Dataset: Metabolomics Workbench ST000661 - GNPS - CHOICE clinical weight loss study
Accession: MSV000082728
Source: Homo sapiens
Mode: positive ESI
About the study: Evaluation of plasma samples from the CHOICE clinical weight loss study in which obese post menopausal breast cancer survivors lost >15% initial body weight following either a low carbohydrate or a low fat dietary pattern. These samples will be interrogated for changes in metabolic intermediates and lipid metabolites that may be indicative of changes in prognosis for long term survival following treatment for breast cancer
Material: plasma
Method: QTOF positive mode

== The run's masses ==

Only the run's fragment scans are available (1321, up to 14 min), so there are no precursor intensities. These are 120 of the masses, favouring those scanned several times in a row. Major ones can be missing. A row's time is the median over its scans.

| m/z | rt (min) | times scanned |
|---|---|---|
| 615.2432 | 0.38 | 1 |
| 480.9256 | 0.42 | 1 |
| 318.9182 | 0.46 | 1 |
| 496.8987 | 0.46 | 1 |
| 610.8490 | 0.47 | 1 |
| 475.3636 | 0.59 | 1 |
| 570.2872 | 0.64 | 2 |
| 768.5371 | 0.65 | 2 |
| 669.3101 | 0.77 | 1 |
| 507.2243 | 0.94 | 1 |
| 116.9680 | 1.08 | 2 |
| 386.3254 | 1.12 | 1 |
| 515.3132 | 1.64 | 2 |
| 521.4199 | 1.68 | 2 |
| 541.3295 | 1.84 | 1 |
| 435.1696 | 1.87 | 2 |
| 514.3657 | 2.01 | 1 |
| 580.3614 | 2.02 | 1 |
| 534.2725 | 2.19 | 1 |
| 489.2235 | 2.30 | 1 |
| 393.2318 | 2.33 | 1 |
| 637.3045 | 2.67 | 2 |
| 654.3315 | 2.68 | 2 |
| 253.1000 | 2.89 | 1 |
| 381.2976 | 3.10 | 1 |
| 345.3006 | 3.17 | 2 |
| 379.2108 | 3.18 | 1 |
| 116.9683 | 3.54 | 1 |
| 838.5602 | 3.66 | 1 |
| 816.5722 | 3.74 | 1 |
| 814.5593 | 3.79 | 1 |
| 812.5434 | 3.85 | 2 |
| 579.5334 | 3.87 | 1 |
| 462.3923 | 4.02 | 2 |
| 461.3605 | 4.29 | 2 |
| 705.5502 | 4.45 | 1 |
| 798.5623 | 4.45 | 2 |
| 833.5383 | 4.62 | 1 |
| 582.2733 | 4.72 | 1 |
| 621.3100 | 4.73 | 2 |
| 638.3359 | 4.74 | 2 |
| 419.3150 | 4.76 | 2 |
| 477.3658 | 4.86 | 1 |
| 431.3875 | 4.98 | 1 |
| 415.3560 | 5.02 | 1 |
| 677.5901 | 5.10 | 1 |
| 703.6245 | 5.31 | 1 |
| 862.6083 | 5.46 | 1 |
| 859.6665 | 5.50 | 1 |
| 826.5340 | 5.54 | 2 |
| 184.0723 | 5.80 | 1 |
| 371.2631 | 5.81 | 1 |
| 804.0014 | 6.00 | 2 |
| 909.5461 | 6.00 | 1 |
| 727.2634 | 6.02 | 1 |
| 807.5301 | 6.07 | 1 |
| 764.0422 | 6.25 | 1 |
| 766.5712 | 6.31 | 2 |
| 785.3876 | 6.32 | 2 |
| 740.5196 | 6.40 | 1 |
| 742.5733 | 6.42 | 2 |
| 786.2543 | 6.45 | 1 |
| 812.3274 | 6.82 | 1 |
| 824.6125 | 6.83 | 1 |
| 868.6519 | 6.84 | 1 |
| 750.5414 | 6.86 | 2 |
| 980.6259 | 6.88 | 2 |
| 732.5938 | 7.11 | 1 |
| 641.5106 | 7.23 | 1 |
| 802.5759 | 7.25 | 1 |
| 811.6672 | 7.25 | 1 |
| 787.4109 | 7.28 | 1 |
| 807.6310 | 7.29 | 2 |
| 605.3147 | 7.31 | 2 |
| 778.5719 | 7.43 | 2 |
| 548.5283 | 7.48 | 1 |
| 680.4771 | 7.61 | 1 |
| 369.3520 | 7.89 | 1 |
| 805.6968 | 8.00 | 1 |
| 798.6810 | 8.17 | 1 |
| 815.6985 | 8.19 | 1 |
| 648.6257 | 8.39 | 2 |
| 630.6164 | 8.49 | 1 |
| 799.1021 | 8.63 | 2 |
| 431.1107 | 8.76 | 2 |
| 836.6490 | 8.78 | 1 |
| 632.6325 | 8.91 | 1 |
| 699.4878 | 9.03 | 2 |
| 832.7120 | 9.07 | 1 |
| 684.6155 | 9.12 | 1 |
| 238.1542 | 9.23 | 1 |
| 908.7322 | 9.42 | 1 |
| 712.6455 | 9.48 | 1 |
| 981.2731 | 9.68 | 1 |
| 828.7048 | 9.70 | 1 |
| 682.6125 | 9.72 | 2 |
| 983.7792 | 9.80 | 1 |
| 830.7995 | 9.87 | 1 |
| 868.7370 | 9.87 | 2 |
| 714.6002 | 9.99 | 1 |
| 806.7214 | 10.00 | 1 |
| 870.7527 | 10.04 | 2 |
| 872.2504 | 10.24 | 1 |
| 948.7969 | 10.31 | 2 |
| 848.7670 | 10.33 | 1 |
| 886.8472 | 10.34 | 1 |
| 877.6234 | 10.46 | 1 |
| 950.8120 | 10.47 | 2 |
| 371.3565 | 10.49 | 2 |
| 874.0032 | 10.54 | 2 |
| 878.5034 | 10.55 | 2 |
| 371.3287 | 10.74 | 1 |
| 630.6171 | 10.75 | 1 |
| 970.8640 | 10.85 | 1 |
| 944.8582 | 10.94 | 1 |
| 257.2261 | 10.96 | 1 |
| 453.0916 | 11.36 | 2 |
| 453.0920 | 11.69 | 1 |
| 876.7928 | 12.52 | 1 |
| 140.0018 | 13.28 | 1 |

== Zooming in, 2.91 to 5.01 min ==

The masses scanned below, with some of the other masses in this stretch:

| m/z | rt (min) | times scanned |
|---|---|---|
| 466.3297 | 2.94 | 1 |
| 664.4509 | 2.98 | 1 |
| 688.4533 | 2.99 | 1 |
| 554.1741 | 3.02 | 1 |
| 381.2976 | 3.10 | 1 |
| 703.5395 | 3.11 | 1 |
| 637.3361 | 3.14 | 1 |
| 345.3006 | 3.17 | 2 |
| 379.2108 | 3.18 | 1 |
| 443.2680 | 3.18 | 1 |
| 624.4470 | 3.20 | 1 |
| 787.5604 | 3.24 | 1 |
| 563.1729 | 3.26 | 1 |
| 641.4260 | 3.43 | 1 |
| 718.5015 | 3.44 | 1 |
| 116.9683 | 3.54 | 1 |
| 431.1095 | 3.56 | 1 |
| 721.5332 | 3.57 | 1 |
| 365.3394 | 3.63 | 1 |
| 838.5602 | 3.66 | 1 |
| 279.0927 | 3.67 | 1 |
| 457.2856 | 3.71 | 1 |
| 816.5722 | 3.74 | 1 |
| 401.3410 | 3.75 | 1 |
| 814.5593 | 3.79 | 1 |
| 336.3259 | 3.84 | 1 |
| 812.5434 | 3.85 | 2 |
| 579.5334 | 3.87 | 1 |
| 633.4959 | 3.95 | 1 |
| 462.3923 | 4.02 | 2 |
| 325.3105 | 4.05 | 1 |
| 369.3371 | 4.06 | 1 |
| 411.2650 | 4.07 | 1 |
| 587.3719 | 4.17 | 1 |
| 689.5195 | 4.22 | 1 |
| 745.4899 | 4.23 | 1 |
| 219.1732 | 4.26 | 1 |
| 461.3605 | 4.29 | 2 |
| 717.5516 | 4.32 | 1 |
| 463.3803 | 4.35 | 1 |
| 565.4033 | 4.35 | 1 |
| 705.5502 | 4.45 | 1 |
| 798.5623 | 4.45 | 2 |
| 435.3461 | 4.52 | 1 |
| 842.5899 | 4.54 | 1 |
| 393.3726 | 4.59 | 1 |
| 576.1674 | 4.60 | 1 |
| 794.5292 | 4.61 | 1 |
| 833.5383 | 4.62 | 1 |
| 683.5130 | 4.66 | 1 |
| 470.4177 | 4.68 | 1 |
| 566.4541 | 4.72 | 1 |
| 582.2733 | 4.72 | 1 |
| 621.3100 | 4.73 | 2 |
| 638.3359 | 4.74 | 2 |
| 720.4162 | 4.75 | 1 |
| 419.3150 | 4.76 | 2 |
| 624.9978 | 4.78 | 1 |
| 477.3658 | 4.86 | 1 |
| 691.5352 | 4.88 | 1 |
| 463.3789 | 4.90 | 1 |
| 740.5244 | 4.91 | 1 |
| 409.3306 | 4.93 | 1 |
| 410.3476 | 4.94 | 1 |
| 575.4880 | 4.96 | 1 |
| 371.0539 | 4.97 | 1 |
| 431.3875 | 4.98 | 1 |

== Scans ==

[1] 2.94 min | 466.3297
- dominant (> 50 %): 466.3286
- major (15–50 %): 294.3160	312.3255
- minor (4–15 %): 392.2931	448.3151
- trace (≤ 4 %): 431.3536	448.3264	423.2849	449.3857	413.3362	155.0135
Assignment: Ion C23H49NO6P+, likely [M+H]+ of C23H48NO6P; structure open. Likely class: Glycerophospholipids.
Fragment ions: 466.3286 C23H49NO6P+ (precursor) | 423.2849 C21H44O6P+ (C2H5N lost) | 392.2931 C20H43NO4P+ (C3H6O2 lost) | 312.3255 C20H42NO+ | 294.3160 C20H40N+

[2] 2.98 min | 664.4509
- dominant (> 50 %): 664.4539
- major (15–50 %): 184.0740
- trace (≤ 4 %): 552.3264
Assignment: Tentative composition C34H67NO9P+. Likely class: Glycerophospholipids.
Fragment ions: 664.4539 C34H67NO9P+ (precursor) | 552.3264 C26H51NO9P+ | 184.0740 C5H15NO4P+
Possible structures for C34H67NO9P [M]+ (probability): 0.07 CCCCCCCCCCCCCCCC(=O)OCCC(COP(=O)(O)OCC[N+](C)(C)C)OC(=O)CCCCCCCC=O | 0.93 other

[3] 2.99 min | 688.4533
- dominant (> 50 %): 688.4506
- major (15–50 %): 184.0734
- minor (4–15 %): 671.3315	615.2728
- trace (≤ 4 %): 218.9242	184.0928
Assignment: Tentative composition C36H67NO9P+. Likely class: Glycerophospholipids.
Fragment ions: 688.4506 C36H67NO9P+ (precursor) | 184.0734 C5H15NO4P+

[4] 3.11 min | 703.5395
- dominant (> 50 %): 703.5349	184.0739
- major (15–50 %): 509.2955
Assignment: Likely the lipid SM 33:2;O3 (C38H75N2O7P, [M+H]+). This scan alone may not settle the call.
Fragment ions: 703.5349 C38H76N2O7P+ (precursor) | 184.0739 C5H15NO4P+

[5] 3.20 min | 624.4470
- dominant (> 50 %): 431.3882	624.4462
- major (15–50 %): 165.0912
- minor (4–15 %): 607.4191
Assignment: Ion C35H62NO8+, likely [M+NH4]+ of C35H58O8; structure open. Likely class: Prenol lipids.
Fragment ions: 624.4462 C35H62NO8+ (precursor) | 607.4191 C35H59O8+ (NH3 lost) | 431.3882 C29H51O2+ | 165.0912 C10H13O2+
Possible structures for C35H58O8 [M+NH4]+ (probability): 0.23 Cc1c(C)c2c(c(C)c1OC1OC(C(=O)O)C(O)C(O)C1O)CCC(C)(CCCC(C)CCCC(C)CCCC(C)C)O2 (in silico) | 0.77 other

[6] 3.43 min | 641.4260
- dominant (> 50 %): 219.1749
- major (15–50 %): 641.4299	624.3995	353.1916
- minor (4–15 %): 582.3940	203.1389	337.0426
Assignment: Precursor loses NH3 to 624.3995. Candidate ion formulas, none certain: C32H63N2NaO7P+ 0.10. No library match.

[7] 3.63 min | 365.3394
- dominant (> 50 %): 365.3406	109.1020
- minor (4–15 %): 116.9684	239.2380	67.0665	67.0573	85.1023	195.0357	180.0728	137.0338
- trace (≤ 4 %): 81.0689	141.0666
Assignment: Ion formula C24H45O2+; adduct and structure open. This ion alone may not settle the call.
Fragment ions: 365.3406 C24H45O2+ (precursor) | 239.2380 C16H31O+ | 109.1020 C8H13+ | 85.1023 C6H13+

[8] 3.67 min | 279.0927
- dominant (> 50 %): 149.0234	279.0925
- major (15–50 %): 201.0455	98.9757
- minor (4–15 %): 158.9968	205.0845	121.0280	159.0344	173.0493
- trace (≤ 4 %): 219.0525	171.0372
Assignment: Ion formula C18H16OP+; adduct and structure open.

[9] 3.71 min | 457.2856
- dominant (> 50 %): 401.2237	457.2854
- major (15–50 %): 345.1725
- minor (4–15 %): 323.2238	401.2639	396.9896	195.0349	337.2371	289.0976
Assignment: Tentative composition C28H42O3P+. This scan alone may not settle the call.
Fragment ions: 457.2854 C28H42O3P+ (precursor) | 401.2237 C24H34O3P+ (C4H8 lost) | 289.0976 C16H18O3P+
Possible structures for C28H41O3P [M+H]+ (probability): 0.17 CC(C)(C)c1cc(C(C)(C)C)c2op(O)oc3c(C(C)(C)C)cc(C(C)(C)C)cc3c2c1 | 0.83 other

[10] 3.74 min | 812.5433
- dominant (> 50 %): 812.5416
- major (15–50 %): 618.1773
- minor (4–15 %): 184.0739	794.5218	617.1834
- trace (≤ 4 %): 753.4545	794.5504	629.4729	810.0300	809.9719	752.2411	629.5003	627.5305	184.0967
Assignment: Ion formula C44H79NO10P+; adduct and structure open.

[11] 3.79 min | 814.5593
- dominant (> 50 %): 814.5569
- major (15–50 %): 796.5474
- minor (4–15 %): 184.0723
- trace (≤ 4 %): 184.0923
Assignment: Likely the lipid PC 36:4;O2 (C44H80NO10P, [M+H]+).
Fragment ions: 814.5569 C44H81NO10P+ (precursor) | 796.5474 C44H79NO9P+ (H2O lost) | 184.0723 C5H15NO4P+

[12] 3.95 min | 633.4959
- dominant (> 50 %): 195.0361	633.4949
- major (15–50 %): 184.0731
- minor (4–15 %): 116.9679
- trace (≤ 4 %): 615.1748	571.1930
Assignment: Ion C34H70N2O6P+, likely [M+H]+ of C34H69N2O6P; structure open. This scan alone may not settle the call.
Fragment ions: 633.4949 C34H70N2O6P+ (precursor) | 184.0731 C5H15NO4P+

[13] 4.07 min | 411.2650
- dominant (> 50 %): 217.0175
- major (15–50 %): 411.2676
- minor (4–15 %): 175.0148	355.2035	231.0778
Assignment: Precursor loses C4H8 to 355.2035. Candidate ion formulas, none certain: C25H35N2O3+ 0.20. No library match.

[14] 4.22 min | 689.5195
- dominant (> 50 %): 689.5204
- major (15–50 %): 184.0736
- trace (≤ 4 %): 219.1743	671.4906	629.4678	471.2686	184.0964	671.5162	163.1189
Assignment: Likely the lipid SM 32:2;O3 (C37H73N2O7P, [M+H]+). This scan alone may not settle the call.
Fragment ions: 689.5204 C37H74N2O7P+ (precursor) | 629.4678 C34H66N2O6P+ (C3H8O lost) | 219.1743 C15H23O+ | 184.0964 C9H14NO3+ | 184.0736 C5H15NO4P+

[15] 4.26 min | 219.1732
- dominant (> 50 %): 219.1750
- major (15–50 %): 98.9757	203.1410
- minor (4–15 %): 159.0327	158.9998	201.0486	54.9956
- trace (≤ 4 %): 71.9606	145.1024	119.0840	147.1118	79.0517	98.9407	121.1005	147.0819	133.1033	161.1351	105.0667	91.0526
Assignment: Ion formula C15H23O+; adduct and structure open. This scan alone may not settle the call.

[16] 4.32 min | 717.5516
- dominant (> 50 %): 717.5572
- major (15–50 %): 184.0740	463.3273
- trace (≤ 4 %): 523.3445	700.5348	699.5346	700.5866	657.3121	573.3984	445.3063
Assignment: Ion C39H78N2O7P+, likely [M+H]+ of C39H77N2O7P; structure open. Likely class: Sphingolipids. This scan alone may not settle the call.
Fragment ions: 717.5572 C39H78N2O7P+ (precursor) | 463.3273 C23H48N2O5P+ | 184.0740 C5H15NO4P+

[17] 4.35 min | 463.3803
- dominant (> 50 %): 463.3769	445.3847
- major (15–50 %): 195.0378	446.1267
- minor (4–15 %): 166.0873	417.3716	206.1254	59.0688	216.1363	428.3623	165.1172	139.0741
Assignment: Tentative composition C29H51O4+. This scan alone may not settle the call.

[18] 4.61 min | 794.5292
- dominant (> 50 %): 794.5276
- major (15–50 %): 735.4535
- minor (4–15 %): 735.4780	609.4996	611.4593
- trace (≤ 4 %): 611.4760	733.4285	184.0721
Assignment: Likely the lipid PC 34:3;O (C42H78NO9P, [M+Na]+).
Fragment ions: 794.5276 C42H78NNaO9P+ (precursor) | 735.4780 C39H71NNaO8P+• | 735.4535 C39H69NaO9P+ (C3H9N lost)

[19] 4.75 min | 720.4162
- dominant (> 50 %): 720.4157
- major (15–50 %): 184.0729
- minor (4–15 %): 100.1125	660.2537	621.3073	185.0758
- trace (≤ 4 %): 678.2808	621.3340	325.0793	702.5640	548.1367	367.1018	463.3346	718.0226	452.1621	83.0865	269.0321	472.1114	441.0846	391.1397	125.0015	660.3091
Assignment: By mass alone: 100.1125 C6H14N+, 83.0865 C6H11+. No confident formula. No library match.

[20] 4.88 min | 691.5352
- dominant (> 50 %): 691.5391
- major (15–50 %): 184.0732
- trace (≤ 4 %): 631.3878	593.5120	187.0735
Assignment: Candidate ion formulas, none certain: C37H76N2O7P+ 0.18. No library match.

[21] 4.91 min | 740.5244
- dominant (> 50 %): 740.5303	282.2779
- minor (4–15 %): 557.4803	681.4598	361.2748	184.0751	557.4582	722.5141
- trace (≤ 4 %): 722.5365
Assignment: Candidate ion formulas, none certain: C39H75NNaO10+ 0.58. If right, neutral C39H75NO10, [M+Na]+. Assuming C39H75NNaO10+: assigned ions: 722.5141 C39H73NNaO9+, 681.4598 C36H66NaO10+, 557.4803 C33H65O6+, 361.2748 C23H37O3+, 282.2779 C18H36NO+, 184.0751 C12H10NO+. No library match.

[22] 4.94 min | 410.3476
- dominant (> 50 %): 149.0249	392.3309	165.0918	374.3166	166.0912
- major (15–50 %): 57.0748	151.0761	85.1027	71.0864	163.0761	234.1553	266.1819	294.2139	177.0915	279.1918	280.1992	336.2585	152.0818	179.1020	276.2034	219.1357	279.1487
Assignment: By mass alone: 71.0864 C5H11+. No confident formula. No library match.

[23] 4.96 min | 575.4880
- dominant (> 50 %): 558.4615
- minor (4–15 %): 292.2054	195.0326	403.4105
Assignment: Precursor loses NH3 to 558.4615. Candidate ion formulas, none certain: C34H63N4O3+ 0.64. Assuming C34H63N4O3+: fragments: 558.4615 C34H60N3O3+, 292.2054 C21H26N+. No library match.

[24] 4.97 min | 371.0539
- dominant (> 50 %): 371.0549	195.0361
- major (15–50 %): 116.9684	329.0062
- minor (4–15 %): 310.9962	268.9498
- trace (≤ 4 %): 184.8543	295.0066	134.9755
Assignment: Likely metal adduct ion.

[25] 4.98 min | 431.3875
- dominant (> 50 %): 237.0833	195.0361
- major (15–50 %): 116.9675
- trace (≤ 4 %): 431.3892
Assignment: Tentative composition C29H51O2+. This scan alone may not settle the call. Much of the strong signal is not assigned to this ion.

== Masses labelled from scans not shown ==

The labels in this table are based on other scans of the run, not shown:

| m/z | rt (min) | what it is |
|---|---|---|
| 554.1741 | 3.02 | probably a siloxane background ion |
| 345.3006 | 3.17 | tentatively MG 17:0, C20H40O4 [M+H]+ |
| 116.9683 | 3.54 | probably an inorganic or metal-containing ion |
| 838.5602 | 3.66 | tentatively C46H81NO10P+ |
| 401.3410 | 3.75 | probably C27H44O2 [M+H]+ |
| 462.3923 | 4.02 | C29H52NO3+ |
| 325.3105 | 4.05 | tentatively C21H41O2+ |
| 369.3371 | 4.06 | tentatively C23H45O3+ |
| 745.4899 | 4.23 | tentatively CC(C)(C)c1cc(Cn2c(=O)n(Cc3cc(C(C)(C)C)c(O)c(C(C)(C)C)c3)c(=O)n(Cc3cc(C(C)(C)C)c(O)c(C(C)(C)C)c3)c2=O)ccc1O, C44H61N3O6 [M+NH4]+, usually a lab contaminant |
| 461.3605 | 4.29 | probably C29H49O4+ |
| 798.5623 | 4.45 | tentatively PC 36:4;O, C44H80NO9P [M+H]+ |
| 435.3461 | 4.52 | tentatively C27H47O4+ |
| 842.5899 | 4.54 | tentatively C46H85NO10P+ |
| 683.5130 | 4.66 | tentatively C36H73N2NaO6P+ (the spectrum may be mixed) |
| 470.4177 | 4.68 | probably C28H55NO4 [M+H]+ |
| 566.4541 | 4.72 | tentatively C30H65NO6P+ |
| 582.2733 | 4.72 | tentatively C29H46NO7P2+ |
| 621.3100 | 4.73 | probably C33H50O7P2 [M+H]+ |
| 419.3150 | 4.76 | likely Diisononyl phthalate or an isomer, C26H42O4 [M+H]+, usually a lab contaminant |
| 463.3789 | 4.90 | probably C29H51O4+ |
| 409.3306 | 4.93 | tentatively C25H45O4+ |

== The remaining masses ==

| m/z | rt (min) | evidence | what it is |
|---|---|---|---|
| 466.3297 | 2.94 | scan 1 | probably C23H48NO6P [M+H]+ |
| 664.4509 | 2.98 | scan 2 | tentatively C34H67NO9P+ |
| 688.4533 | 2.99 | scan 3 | tentatively C36H67NO9P+ |
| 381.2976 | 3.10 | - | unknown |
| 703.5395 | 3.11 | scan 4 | likely SM 33:2;O3, C38H75N2O7P [M+H]+ |
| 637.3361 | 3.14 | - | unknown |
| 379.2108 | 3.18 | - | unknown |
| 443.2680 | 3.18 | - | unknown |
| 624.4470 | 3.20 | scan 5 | probably C35H58O8 [M+NH4]+ |
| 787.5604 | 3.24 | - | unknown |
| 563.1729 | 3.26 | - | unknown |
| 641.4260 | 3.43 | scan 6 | unknown |
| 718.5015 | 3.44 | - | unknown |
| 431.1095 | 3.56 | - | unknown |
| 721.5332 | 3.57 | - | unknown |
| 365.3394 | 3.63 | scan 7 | probably C24H45O2+ |
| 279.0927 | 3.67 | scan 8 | probably C18H16OP+ |
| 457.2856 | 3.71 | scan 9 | tentatively C28H42O3P+ |
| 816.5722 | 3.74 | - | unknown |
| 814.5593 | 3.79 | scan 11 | likely PC 36:4;O2, C44H80NO10P [M+H]+ |
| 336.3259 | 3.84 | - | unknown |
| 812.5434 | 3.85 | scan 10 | probably C44H79NO10P+ |
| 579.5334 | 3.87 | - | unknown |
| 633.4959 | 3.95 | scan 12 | probably C34H69N2O6P [M+H]+ |
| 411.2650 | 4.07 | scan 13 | unknown |
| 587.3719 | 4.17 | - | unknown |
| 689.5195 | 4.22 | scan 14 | likely SM 32:2;O3, C37H73N2O7P [M+H]+ |
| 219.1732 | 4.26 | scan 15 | probably C15H23O+ |
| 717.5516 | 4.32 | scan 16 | probably C39H77N2O7P [M+H]+ |
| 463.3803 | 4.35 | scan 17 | tentatively C29H51O4+ |
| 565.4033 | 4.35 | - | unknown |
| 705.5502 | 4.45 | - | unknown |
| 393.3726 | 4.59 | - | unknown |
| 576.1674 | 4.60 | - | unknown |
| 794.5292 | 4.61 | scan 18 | likely PC 34:3;O, C42H78NO9P [M+Na]+ |
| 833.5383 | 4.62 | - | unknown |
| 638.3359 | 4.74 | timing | probably [M+NH4]+ of the molecule that gives 621.3100 (C33H50O7P2) |
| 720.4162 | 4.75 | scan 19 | unknown |
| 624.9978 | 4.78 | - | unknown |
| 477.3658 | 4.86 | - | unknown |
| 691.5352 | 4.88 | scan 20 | unknown |
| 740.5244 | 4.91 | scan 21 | unknown |
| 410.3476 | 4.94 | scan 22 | unknown |
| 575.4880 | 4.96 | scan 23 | unknown |
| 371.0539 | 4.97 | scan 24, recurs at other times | probably a metal adduct ion (perhaps background, or a peak's tail) |
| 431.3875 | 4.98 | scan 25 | tentatively C29H51O2+ (the spectrum may be mixed) |

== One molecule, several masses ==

- At 4.73 min, 2 masses probably come from one molecule, C33H50O7P2: 621.3100 [M+H]+ and 638.3359 [M+NH4]+.